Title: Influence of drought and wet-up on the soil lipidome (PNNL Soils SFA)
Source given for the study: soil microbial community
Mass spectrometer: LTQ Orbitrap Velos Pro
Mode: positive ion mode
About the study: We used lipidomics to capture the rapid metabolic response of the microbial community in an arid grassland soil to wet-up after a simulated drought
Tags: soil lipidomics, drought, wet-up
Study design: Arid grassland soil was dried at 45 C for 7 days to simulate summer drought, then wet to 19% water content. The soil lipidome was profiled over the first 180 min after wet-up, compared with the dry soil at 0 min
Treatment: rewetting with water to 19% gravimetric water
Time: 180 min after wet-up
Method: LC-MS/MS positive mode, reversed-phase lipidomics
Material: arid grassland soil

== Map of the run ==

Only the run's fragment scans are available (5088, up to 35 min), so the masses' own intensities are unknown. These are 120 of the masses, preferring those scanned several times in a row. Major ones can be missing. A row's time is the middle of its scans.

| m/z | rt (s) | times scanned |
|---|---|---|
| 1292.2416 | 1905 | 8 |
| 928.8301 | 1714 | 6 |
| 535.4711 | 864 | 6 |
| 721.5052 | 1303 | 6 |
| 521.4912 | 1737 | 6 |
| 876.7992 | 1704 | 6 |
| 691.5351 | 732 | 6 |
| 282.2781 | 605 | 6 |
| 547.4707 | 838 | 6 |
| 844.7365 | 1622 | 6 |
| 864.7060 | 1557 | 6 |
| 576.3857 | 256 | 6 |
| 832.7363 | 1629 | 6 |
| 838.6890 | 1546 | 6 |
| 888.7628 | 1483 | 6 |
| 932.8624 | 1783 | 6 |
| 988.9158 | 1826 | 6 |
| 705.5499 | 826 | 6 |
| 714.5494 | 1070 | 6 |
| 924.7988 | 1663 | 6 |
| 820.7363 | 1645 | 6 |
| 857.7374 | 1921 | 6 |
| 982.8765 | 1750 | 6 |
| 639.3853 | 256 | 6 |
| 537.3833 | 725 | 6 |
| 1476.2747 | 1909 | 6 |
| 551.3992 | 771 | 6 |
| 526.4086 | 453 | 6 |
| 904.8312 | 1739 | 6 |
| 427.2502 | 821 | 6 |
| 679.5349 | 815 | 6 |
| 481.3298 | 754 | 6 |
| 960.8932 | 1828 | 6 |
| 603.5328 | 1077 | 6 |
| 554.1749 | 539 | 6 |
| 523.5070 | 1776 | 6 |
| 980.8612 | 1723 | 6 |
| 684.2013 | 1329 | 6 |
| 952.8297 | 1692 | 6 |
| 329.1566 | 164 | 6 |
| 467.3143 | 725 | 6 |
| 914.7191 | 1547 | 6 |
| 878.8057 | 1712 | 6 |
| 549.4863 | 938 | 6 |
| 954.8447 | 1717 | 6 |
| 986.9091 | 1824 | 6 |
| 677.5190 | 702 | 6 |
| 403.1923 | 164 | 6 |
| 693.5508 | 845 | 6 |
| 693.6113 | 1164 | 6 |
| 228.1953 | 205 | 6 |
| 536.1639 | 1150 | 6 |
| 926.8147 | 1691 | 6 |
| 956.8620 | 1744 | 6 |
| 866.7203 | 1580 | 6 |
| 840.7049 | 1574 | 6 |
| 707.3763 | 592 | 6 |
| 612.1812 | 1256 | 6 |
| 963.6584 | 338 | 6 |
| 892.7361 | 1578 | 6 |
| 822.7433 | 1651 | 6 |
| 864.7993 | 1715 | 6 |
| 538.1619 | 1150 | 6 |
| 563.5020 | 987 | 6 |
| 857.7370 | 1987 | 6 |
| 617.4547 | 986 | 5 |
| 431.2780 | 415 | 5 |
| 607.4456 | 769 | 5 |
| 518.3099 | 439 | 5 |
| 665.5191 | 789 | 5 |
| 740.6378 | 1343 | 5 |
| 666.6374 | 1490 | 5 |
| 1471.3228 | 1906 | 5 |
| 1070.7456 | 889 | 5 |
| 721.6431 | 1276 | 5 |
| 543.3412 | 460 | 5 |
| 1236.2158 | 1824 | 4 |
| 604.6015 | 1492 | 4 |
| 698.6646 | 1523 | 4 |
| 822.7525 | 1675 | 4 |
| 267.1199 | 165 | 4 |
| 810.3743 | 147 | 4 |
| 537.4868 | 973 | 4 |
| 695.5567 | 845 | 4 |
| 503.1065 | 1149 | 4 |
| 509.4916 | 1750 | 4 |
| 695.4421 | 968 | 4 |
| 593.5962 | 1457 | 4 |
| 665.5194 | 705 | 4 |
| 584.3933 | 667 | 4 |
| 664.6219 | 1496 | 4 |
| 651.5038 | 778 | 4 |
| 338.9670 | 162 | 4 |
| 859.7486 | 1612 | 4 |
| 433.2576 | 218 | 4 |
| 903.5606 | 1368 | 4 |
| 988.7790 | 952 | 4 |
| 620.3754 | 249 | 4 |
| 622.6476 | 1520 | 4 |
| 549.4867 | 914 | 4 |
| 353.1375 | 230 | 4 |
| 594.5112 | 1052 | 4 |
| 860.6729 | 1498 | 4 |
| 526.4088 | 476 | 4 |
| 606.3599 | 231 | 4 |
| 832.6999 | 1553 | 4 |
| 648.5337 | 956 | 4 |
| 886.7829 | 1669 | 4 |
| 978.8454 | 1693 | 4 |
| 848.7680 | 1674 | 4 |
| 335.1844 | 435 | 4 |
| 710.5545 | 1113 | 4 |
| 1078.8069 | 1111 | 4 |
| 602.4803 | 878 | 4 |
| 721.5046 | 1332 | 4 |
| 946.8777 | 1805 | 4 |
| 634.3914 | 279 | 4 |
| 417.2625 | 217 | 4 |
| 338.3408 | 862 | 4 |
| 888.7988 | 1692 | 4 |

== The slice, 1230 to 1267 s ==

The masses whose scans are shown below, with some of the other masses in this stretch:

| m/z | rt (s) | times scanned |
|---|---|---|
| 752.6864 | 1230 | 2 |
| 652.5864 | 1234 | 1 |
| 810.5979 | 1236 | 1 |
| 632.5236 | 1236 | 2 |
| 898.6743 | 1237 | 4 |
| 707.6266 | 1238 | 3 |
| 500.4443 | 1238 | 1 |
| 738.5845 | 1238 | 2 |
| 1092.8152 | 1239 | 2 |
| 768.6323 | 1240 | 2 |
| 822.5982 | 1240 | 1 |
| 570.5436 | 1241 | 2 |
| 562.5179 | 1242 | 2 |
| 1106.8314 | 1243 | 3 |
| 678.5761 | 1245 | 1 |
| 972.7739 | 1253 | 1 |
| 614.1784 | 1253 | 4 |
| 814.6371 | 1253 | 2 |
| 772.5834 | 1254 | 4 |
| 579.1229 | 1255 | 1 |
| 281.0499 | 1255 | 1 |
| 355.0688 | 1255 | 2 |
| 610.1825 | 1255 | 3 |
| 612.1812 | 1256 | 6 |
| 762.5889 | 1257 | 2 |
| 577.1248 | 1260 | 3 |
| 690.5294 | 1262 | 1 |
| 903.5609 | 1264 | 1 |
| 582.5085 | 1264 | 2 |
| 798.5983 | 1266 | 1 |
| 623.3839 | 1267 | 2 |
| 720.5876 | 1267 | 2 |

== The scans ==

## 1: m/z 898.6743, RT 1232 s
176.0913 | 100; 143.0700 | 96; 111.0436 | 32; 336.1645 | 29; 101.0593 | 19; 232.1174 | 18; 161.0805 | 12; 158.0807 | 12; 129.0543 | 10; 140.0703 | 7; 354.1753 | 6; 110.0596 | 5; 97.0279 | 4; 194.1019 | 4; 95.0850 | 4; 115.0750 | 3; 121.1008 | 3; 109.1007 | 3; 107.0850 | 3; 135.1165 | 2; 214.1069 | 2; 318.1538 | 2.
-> Fragments with one fitting formula: 161.0805 C7H13O4+, 158.0807 C7H12NO3+, 143.0700 C7H11O3+, 140.0703 C7H10NO2+, 129.0543 C6H9O3+, 111.0436 C6H7O2+, 101.0593 C5H9O2+. No formula scored well. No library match.

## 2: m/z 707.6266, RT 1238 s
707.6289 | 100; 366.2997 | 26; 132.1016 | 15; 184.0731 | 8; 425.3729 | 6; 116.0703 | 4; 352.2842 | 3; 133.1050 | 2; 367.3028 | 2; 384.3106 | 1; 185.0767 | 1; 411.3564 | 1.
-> Ranked ion formulas (unconfirmed): C43H83N2O5+ 0.76. If C43H83N2O5+: assigned product ions: 425.3729 C25H49N2O3+, 384.3106 C22H42NO4+, 366.2997 C22H40NO3+, 352.2842 C21H38NO3+, 132.1016 C6H14NO2+, 116.0703 C5H10NO2+. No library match.

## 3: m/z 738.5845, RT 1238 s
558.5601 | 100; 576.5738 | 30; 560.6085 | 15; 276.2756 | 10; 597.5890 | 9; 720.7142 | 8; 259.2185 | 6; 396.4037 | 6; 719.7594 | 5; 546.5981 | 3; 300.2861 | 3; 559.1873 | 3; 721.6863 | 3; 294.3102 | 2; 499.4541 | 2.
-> Likely formula C43H79NO8 ([M+H]+, ion C43H80NO8+). Confidence 0.92. Likely class: Sphingolipids. This scan alone may not settle the call.
Peaks: 558.5601: C38H72NO+

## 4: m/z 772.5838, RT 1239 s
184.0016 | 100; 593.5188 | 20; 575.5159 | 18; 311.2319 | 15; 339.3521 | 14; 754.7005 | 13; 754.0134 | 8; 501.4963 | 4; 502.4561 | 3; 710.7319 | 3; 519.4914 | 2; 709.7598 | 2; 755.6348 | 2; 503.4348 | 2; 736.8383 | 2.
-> Ion formula probably C43H83NO8P+. This scan alone may not settle the call. Confidence 0.72.

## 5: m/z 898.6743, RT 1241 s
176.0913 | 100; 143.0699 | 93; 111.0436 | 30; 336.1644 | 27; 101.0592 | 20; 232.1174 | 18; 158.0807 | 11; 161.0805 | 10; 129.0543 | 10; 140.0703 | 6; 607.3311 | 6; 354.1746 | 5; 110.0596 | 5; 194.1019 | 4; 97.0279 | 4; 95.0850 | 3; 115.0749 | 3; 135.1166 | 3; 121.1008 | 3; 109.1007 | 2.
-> Fragments with one fitting formula: 161.0805 C7H13O4+, 158.0807 C7H12NO3+, 143.0699 C7H11O3+, 140.0703 C7H10NO2+, 129.0543 C6H9O3+, 111.0436 C6H7O2+, 101.0592 C5H9O2+. No formula scored well. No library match.

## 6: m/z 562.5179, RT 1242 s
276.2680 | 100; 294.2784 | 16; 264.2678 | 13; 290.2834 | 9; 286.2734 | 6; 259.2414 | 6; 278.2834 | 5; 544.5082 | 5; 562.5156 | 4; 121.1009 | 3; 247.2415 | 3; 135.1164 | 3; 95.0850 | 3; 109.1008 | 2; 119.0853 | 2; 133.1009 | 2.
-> Tentatively the lipid Cer 36:3;O2 (C36H67NO3, [M+H]+). Confidence 0.62.
Peaks: 259.2414: C19H31+; 264.2678: C18H34N+; 276.2680: C19H34N+; 278.2834: C19H36N+; 286.2734: C17H36NO2+; 290.2834: C20H36N+; 294.2784: C19H36NO+; 544.5082: C36H66NO2+ loss of H2O; 562.5156: C36H68NO3+ precursor

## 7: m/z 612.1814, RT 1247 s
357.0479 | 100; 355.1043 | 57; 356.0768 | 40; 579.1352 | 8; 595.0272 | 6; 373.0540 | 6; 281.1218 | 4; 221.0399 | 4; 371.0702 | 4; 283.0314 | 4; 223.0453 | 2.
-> Likely siloxane background ion. This scan alone may not settle the call. Confidence 0.93.

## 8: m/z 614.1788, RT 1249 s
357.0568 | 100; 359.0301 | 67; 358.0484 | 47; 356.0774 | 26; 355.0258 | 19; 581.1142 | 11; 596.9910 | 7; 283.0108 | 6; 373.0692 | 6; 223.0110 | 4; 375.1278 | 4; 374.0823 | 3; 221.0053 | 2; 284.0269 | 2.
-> Ranked ion formulas (unconfirmed): C29H32N3O10S+ 0.09. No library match.

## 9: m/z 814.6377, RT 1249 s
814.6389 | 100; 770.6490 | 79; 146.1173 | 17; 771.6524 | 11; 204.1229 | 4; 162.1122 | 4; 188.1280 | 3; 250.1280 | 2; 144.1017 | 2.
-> Mass differences fit CO2 to 770.6490. Fragments with one fitting formula: 162.1122 C7H16NO3+, 146.1173 C7H16NO2+. No formula scored well. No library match.

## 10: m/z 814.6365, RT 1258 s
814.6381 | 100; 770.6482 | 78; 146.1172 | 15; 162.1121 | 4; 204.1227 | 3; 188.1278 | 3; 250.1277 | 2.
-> Mass differences fit CO2 to 770.6482. Fragments with one fitting formula: 146.1172 C7H16NO2+. No formula scored well. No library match.

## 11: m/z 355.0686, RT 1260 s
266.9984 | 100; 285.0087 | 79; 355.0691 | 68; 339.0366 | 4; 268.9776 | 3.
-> Likely siloxane background ion. Confidence 0.95.

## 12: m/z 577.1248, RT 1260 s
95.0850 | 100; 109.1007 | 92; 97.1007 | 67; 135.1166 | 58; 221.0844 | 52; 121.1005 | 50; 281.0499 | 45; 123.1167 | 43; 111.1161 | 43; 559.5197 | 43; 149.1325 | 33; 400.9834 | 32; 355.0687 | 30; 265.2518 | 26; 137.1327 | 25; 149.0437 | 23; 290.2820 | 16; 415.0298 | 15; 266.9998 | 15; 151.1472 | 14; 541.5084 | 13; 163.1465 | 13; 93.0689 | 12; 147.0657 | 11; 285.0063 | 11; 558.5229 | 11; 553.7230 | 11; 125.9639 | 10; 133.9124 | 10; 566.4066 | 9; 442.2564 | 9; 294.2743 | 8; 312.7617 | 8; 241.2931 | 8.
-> Fragments with one fitting formula: 151.1472 C11H19+, 149.1325 C11H17+, 137.1327 C10H17+, 135.1166 C10H15+, 123.1167 C9H15+, 121.1005 C9H13+, 111.1161 C8H15+, 109.1007 C8H13+, 97.1007 C7H13+, 95.0850 C7H11+. No formula scored well. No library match.

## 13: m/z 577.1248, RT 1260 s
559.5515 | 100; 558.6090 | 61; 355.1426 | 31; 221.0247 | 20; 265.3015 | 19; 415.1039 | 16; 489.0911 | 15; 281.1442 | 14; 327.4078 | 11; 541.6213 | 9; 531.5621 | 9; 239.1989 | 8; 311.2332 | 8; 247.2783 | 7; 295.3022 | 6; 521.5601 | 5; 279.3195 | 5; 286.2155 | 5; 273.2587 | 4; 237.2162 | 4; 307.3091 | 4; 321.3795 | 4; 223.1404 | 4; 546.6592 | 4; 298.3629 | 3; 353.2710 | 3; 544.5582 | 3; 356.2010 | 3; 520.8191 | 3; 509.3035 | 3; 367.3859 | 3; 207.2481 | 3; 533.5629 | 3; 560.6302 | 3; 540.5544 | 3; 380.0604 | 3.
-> Likely siloxane background ion. This scan alone may not settle the call. Confidence 0.93.

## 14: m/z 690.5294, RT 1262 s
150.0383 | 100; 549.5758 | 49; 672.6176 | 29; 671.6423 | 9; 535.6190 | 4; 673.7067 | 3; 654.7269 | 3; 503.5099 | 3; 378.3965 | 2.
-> Likely inorganic or metal-containing ion. Confidence 0.65.

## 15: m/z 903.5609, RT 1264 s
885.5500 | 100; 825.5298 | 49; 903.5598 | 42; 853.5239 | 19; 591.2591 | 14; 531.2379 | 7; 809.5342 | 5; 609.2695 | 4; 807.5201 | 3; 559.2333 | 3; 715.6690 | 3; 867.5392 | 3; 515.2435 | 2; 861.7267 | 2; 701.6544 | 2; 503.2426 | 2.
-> Likely formula C55H74N4O7 ([M+H]+, ion C55H75N4O7+). Confidence 0.90. Likely class: Tetrapyrroles and derivatives.
Peaks: 591.2591: C35H35N4O5+; 825.5298: C53H69N4O4+ loss of C2H6O3; 853.5239: C54H69N4O5+; 885.5500: C55H73N4O6+ loss of H2O; 903.5598: C55H75N4O7+ precursor

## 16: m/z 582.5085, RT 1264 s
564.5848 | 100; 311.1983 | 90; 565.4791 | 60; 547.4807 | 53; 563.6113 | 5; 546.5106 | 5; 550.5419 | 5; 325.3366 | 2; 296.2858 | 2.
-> Ion formula C35H68NO5+; adduct and structure open. This scan alone may not settle the call.

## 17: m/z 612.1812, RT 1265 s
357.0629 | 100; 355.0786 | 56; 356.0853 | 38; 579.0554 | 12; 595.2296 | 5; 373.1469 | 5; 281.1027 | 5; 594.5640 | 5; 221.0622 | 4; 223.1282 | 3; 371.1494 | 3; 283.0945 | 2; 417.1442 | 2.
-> Likely siloxane background ion. This scan alone may not settle the call. Confidence 0.93.

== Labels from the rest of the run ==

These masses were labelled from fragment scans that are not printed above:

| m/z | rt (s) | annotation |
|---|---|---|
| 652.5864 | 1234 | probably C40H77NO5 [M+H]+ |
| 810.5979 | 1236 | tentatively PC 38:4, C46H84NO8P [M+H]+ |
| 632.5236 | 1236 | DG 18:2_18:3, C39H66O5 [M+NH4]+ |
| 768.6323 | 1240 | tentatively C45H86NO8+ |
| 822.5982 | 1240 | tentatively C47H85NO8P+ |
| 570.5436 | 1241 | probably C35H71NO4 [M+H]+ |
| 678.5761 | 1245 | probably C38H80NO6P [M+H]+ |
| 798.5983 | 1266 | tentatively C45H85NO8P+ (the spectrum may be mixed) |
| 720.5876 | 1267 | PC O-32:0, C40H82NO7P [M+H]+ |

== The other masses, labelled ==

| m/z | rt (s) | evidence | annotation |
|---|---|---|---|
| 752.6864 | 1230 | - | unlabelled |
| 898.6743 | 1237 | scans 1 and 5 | unlabelled |
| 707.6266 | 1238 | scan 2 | unlabelled |
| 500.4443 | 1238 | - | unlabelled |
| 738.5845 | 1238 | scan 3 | probably C43H79NO8 [M+H]+ |
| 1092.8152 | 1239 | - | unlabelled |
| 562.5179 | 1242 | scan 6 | tentatively Cer 36:3;O2, C36H67NO3 [M+H]+ |
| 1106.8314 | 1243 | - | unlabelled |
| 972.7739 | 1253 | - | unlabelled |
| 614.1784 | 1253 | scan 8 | unlabelled |
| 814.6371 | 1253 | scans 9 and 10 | unlabelled |
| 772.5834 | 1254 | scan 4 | tentatively C43H83NO8P+ |
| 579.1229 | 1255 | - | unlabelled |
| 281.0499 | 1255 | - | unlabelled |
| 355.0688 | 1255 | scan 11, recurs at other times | probably a siloxane background ion (perhaps background, or a peak's tail) |
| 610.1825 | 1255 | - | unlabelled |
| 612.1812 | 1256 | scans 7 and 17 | probably a siloxane background ion |
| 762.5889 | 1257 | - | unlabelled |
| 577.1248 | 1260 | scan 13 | probably a siloxane background ion |
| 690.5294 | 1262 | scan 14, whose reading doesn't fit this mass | unlabelled |
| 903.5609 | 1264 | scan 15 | probably C55H74N4O7 [M+H]+ |
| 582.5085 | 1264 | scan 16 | probably C35H68NO5+ |
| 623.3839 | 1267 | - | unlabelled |